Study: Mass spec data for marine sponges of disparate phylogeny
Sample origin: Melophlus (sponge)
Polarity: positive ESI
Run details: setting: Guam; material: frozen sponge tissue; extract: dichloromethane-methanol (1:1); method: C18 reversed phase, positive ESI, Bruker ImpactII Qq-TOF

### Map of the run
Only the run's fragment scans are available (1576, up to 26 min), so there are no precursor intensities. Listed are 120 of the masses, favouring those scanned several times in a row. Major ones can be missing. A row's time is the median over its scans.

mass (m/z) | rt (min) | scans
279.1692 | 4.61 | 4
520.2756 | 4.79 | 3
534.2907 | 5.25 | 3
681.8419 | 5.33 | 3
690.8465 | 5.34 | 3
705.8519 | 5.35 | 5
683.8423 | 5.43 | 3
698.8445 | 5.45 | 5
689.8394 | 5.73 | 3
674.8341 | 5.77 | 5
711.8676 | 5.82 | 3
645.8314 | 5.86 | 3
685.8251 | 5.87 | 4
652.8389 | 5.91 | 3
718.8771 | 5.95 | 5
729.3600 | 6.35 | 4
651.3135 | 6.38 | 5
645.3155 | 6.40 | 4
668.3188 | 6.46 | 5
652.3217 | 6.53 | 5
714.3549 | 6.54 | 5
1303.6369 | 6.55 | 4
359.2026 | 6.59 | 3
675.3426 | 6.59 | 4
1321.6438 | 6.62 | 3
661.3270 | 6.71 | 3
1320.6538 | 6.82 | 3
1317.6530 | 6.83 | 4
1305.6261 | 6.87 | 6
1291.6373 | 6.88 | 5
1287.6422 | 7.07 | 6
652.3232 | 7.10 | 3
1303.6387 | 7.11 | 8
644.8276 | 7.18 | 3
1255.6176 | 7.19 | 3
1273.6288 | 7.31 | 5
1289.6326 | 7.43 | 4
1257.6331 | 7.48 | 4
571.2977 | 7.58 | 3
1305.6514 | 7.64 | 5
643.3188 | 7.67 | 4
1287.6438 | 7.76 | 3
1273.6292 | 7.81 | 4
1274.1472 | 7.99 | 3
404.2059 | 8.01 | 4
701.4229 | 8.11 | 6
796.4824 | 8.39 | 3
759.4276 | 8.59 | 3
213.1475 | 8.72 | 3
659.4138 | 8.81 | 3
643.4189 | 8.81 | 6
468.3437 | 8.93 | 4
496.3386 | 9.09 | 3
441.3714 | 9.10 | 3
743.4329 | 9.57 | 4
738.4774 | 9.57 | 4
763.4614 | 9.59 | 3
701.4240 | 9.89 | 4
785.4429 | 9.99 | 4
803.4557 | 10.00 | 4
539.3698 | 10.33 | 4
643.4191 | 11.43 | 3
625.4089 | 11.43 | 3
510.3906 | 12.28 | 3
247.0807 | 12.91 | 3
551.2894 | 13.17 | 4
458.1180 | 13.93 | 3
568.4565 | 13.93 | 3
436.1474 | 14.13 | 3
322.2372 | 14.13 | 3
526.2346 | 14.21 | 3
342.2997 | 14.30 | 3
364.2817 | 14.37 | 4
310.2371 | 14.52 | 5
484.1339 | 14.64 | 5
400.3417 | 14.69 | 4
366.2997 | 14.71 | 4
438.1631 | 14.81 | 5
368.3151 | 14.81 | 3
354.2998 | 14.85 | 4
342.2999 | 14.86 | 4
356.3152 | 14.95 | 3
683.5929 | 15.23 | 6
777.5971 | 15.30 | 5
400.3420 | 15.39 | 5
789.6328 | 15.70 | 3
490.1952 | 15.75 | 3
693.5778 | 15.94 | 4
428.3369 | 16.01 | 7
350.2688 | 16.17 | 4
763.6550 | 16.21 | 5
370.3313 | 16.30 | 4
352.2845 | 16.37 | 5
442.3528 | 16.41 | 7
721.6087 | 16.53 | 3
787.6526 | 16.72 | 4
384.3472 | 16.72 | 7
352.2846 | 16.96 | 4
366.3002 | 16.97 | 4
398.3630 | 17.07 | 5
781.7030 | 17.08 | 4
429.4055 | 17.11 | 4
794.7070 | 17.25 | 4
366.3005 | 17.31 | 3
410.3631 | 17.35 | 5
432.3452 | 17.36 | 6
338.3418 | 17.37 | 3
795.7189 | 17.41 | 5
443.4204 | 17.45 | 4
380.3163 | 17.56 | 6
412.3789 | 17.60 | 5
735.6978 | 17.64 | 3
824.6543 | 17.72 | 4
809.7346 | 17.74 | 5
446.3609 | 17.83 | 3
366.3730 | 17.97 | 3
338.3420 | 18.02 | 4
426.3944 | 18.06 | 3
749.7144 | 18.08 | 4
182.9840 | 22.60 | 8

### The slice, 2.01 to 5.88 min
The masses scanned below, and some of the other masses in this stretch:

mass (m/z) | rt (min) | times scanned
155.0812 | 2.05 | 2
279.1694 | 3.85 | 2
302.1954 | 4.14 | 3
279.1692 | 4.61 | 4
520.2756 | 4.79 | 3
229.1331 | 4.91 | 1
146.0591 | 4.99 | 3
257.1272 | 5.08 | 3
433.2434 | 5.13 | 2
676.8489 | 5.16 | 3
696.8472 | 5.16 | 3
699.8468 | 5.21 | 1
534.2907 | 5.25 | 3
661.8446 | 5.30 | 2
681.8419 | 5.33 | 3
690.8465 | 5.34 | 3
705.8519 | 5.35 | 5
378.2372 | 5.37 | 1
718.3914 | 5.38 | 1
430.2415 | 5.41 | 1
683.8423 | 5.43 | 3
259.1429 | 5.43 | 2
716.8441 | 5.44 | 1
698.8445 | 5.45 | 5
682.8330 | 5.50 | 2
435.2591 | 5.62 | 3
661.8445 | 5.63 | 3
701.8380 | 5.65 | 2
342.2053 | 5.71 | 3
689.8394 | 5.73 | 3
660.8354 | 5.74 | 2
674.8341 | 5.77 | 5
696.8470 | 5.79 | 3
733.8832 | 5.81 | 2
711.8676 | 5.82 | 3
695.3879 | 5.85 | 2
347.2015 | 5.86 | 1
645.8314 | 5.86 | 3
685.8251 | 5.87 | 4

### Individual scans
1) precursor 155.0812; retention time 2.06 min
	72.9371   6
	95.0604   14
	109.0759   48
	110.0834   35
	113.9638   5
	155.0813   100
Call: Ion C7H11N2O2+, likely [M+H]+ of C7H10N2O2; structure open.
Annotated peaks:
m/z 95.0604 C5H7N2+ loss of C2H4O2
m/z 109.0759 C6H9N2+ loss of CH2O2
m/z 155.0813 C7H11N2O2+ precursor
Structure candidates for C7H10N2O2 [M+H]+, most likely first:
2-(3,5-dimethylimidazol-4-yl)acetic acid, Cc1ncn(C)c1CC(=O)O 12%
2-(2,3-dimethylimidazol-4-yl)acetic acid, Cc1ncc(CC(=O)O)n1C 4%
none of these 84%

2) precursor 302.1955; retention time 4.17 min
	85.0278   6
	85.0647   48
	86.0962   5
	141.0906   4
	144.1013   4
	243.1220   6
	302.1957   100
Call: Ion formula C15H28NO5+; adduct and structure open.
Annotated peaks:
m/z 85.0278 C4H5O2+
m/z 85.0647 C5H9O+
m/z 86.0962 C5H12N+
m/z 141.0906 C8H13O2+ loss of C7H15NO3
m/z 144.1013 C7H14NO2+ loss of C8H14O3
m/z 243.1220 C12H19O5+ loss of C3H9N
m/z 302.1957 C15H28NO5+ precursor

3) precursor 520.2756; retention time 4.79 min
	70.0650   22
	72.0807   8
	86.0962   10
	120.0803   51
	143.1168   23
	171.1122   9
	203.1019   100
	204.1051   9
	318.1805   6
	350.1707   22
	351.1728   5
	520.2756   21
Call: Ion C25H38N5O7+, likely [M+H]+ of C25H37N5O7; structure open. Likely class: Polypeptides.
Annotated peaks:
m/z 70.0650 C4H8N+
m/z 72.0807 C4H10N+
m/z 86.0962 C5H12N+
m/z 120.0803 C8H10N+
m/z 143.1168 C7H15N2O+
m/z 171.1122 C8H15N2O2+
m/z 203.1019 C8H15N2O4+
m/z 318.1805 C17H24N3O3+
m/z 350.1707 C17H24N3O5+ loss of C8H14N2O2
m/z 520.2756 C25H38N5O7+ precursor
Structure candidates for C25H37N5O7 [M+H]+, most likely first:
CC(N)C(=O)NC(C(=O)NC(Cc1ccccc1)C(=O)N1CCCC1C(=O)NC(CO)C(=O)O)C(C)C (in silico) 14%
none of these 86%

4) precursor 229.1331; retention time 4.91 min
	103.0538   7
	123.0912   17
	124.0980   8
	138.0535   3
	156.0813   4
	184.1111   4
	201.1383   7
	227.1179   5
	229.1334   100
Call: Tentative composition C14H17N2O+.
Annotated peaks:
m/z 103.0538 C8H7+ loss of C6H10N2O
m/z 123.0912 C7H11N2+ loss of C7H6O
m/z 156.0813 C11H10N+ loss of C3H7NO
m/z 184.1111 C13H14N+ loss of CH3NO
m/z 201.1383 C13H17N2+ loss of CO
m/z 229.1334 C14H17N2O+ precursor

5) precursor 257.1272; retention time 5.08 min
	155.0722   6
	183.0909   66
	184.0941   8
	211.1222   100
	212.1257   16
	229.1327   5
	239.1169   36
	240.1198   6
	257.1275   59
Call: Ion formula C15H17N2O2+; adduct and structure open.
Annotated peaks:
m/z 183.0909 C12H11N2+ loss of C3H6O2
m/z 211.1222 C14H15N2+ loss of CH2O2
m/z 229.1327 C14H17N2O+ loss of CO
m/z 239.1169 C15H15N2O+ loss of H2O
m/z 257.1275 C15H17N2O2+ precursor

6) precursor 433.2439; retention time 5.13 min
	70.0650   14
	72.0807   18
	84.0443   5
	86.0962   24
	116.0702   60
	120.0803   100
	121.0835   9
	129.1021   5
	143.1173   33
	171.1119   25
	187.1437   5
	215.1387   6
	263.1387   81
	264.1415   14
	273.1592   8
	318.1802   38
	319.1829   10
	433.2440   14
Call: Ion C22H33N4O5+, likely [M+H]+ of C22H32N4O5; structure open. Likely class: Polypeptides.
Annotated peaks:
m/z 70.0650 C4H8N+
m/z 72.0807 C4H10N+
m/z 84.0443 C4H6NO+
m/z 86.0962 C5H12N+
m/z 116.0702 C5H10NO2+
m/z 120.0803 C8H10N+
m/z 129.1021 C6H13N2O+
m/z 143.1173 C7H15N2O+
m/z 171.1119 C8H15N2O2+
m/z 187.1437 C9H19N2O2+
m/z 215.1387 C10H19N2O3+
m/z 263.1387 C14H19N2O3+ loss of C8H14N2O2
m/z 273.1592 C16H21N2O2+ loss of C6H12N2O3
m/z 318.1802 C17H24N3O3+ loss of C5H9NO2
m/z 433.2440 C22H33N4O5+ precursor
Structure candidates for C22H32N4O5 [M+H]+, most likely first:
CC(N)C(=O)NC(C(=O)NC(Cc1ccccc1)C(=O)N1CCCC1C(=O)O)C(C)C (in silico) 14%
none of these 86%

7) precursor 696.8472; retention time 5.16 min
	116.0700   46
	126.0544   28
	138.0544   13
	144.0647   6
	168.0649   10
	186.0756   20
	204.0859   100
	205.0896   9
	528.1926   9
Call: Small ions: 144.0647 C6H10NO3+, 116.0700 C5H10NO2+. Formula: undetermined. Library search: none.

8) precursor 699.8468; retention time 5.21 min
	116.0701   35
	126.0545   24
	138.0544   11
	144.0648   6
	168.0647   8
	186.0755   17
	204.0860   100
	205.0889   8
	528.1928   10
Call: Small ions: 144.0648 C6H10NO3+, 116.0701 C5H10NO2+. Formula: undetermined. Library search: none.

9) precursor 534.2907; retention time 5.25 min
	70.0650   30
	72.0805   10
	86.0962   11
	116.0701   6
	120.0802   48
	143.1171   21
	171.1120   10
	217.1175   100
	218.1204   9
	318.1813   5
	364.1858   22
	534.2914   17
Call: Ion C26H40N5O7+, likely [M+H]+ of C26H39N5O7; structure open. Likely class: Polypeptides.
Annotated peaks:
m/z 70.0650 C4H8N+
m/z 72.0805 C4H10N+
m/z 86.0962 C5H12N+
m/z 116.0701 C5H10NO2+
m/z 120.0802 C8H10N+
m/z 143.1171 C7H15N2O+
m/z 171.1120 C8H15N2O2+
m/z 217.1175 C9H17N2O4+
m/z 318.1813 C17H24N3O3+
m/z 364.1858 C18H26N3O5+ loss of C8H14N2O2
m/z 534.2914 C26H40N5O7+ precursor

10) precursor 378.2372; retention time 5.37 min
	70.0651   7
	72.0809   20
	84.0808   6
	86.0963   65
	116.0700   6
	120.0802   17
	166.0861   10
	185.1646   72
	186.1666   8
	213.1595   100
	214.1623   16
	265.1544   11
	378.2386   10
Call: Ion C20H32N3O4+, likely [M+H]+ of C20H31N3O4; structure open. Likely class: Polypeptides.
Annotated peaks:
m/z 70.0651 C4H8N+
m/z 72.0809 C4H10N+
m/z 84.0808 C5H10N+
m/z 86.0963 C5H12N+
m/z 116.0700 C5H10NO2+
m/z 120.0802 C8H10N+
m/z 166.0861 C9H12NO2+
m/z 185.1646 C10H21N2O+ loss of C10H11NO3
m/z 213.1595 C11H21N2O2+ loss of C9H11NO2
m/z 265.1544 C14H21N2O3+ loss of C6H11NO
m/z 378.2386 C20H32N3O4+ precursor
Structure candidates for C20H31N3O4 [M+H]+, most likely first:
Ile-Val-Phe, CCC(C)C(N)C(=O)NC(C(=O)NC(Cc1ccccc1)C(=O)O)C(C)C 44%
Leu-Val-Phe, CC(C)CC(N)C(=O)NC(C(=O)NC(Cc1ccccc1)C(=O)O)C(C)C 4%
Val-Ile-Phe, CCC(C)C(NC(=O)C(N)C(C)C)C(=O)NC(Cc1ccccc1)C(=O)O 3%
none of these 49%

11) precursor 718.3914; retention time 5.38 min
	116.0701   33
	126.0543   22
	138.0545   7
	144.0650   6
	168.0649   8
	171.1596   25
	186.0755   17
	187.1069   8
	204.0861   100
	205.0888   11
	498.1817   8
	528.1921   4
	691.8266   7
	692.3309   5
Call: Small ions: 144.0650 C6H10NO3+, 116.0701 C5H10NO2+. Formula: undetermined. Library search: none.

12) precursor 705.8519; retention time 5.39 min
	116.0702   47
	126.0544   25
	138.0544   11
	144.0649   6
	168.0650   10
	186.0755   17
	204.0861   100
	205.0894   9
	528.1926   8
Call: Small ions: 144.0649 C6H10NO3+, 116.0702 C5H10NO2+. Formula: undetermined. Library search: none.

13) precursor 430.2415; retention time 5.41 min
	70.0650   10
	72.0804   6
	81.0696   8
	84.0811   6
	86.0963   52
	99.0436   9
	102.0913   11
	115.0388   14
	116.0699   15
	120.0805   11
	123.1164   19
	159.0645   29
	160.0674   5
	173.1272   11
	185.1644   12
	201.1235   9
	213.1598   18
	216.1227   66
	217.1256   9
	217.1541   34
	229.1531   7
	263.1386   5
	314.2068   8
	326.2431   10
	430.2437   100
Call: Tentative composition C21H36NO8+.
Annotated peaks:
m/z 70.0650 C4H8N+
m/z 72.0804 C4H10N+
m/z 81.0696 C6H9+
m/z 84.0811 C5H10N+
m/z 86.0963 C5H12N+
m/z 99.0436 C5H7O2+
m/z 102.0913 C5H12NO+
m/z 115.0388 C5H7O3+
m/z 116.0699 C5H10NO2+
m/z 120.0805 C8H10N+
m/z 123.1164 C9H15+
m/z 159.0645 C7H11O4+
m/z 216.1227 C10H18NO4+
m/z 430.2437 C21H36NO8+ precursor
Structure candidates for C21H35NO8 [M+H]+, most likely first:
CC1(C)CC(OC(=O)CCCC(=O)O)CC(C)(C)N1CCOC(=O)CCCC(=O)O (in silico) 14%
none of these 86%

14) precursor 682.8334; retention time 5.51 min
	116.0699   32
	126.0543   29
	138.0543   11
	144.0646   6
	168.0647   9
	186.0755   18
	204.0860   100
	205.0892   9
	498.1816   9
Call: Small ions: 144.0646 C6H10NO3+, 116.0699 C5H10NO2+. Formula: undetermined. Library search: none.

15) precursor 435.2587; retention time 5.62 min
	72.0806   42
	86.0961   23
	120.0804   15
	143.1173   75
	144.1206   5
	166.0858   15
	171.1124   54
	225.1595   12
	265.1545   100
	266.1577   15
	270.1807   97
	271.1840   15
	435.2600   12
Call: Ion C22H35N4O5+, likely [M+H]+ of C22H34N4O5; structure open. Likely class: Polypeptides.
Annotated peaks:
m/z 72.0806 C4H10N+
m/z 86.0961 C5H12N+
m/z 120.0804 C8H10N+
m/z 143.1173 C7H15N2O+
m/z 166.0858 C9H12NO2+
m/z 171.1124 C8H15N2O2+
m/z 225.1595 C12H21N2O2+
m/z 265.1545 C14H21N2O3+ loss of C8H14N2O2
m/z 270.1807 C13H24N3O3+ loss of C9H11NO2
m/z 435.2600 C22H35N4O5+ precursor

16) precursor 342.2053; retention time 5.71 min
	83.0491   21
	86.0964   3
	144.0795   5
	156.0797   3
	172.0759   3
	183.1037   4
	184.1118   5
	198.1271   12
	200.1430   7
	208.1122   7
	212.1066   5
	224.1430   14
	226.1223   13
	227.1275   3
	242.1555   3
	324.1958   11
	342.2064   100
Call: Tentative composition C21H28NO3+.
Annotated peaks:
m/z 83.0491 C5H7O+
m/z 86.0964 C5H12N+
m/z 144.0795 C10H10N+ loss of C11H18O3
m/z 156.0797 C11H10N+ loss of C10H18O3
m/z 172.0759 C11H10NO+ loss of C10H18O2
m/z 183.1037 C13H13N+•
m/z 184.1118 C13H14N+ loss of C8H14O3
m/z 198.1271 C14H16N+ loss of C7H12O3
m/z 200.1430 C14H18N+ loss of C7H10O3
m/z 208.1122 C15H14N+ loss of C6H14O3
m/z 212.1066 C14H14NO+ loss of C7H14O2
m/z 224.1430 C16H18N+ loss of C5H10O3
m/z 226.1223 C15H16NO+ loss of C6H12O2
m/z 324.1958 C21H26NO2+ loss of H2O
m/z 342.2064 C21H28NO3+ precursor

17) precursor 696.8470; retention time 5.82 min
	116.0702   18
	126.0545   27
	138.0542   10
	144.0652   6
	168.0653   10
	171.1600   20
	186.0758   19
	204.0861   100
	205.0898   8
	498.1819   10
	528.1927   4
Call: Small ions: 144.0652 C6H10NO3+, 116.0702 C5H10NO2+. Formula: undetermined. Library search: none.

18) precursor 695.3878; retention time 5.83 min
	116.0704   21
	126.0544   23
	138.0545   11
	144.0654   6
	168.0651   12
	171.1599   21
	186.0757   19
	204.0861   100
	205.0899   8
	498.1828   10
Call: Small ions: 144.0654 C6H10NO3+, 116.0704 C5H10NO2+. Formula: undetermined. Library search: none.

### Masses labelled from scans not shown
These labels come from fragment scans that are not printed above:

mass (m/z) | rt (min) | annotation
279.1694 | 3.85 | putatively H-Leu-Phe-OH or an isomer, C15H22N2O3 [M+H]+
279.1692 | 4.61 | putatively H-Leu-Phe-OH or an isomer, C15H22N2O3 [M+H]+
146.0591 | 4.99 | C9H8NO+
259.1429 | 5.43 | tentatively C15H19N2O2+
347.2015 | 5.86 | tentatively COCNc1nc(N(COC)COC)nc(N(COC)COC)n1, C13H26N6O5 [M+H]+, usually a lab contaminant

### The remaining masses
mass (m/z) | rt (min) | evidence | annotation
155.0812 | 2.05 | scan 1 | probably C7H10N2O2 [M+H]+
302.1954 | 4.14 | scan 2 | C15H28NO5+
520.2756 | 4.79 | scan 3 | probably C25H37N5O7 [M+H]+
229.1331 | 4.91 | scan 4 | tentatively C14H17N2O+
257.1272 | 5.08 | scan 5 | C15H17N2O2+
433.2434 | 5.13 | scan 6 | probably C22H32N4O5 [M+H]+
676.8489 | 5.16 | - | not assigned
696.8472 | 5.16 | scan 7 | not assigned
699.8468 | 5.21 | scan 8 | not assigned
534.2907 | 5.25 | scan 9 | probably C26H39N5O7 [M+H]+
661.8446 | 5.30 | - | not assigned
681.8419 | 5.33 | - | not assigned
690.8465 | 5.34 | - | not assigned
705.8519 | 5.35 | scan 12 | not assigned
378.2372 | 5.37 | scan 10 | probably C20H31N3O4 [M+H]+
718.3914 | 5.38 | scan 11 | not assigned
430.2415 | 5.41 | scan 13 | tentatively C21H36NO8+
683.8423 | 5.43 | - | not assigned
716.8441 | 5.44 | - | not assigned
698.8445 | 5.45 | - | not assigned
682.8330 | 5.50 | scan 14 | not assigned
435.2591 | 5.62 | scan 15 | probably C22H34N4O5 [M+H]+
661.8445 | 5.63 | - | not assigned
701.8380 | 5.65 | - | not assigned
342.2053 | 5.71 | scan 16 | tentatively C21H28NO3+
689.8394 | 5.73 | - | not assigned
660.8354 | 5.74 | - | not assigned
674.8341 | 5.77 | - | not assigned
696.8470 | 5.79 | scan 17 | not assigned
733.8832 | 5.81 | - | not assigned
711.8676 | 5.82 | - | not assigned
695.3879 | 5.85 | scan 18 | not assigned
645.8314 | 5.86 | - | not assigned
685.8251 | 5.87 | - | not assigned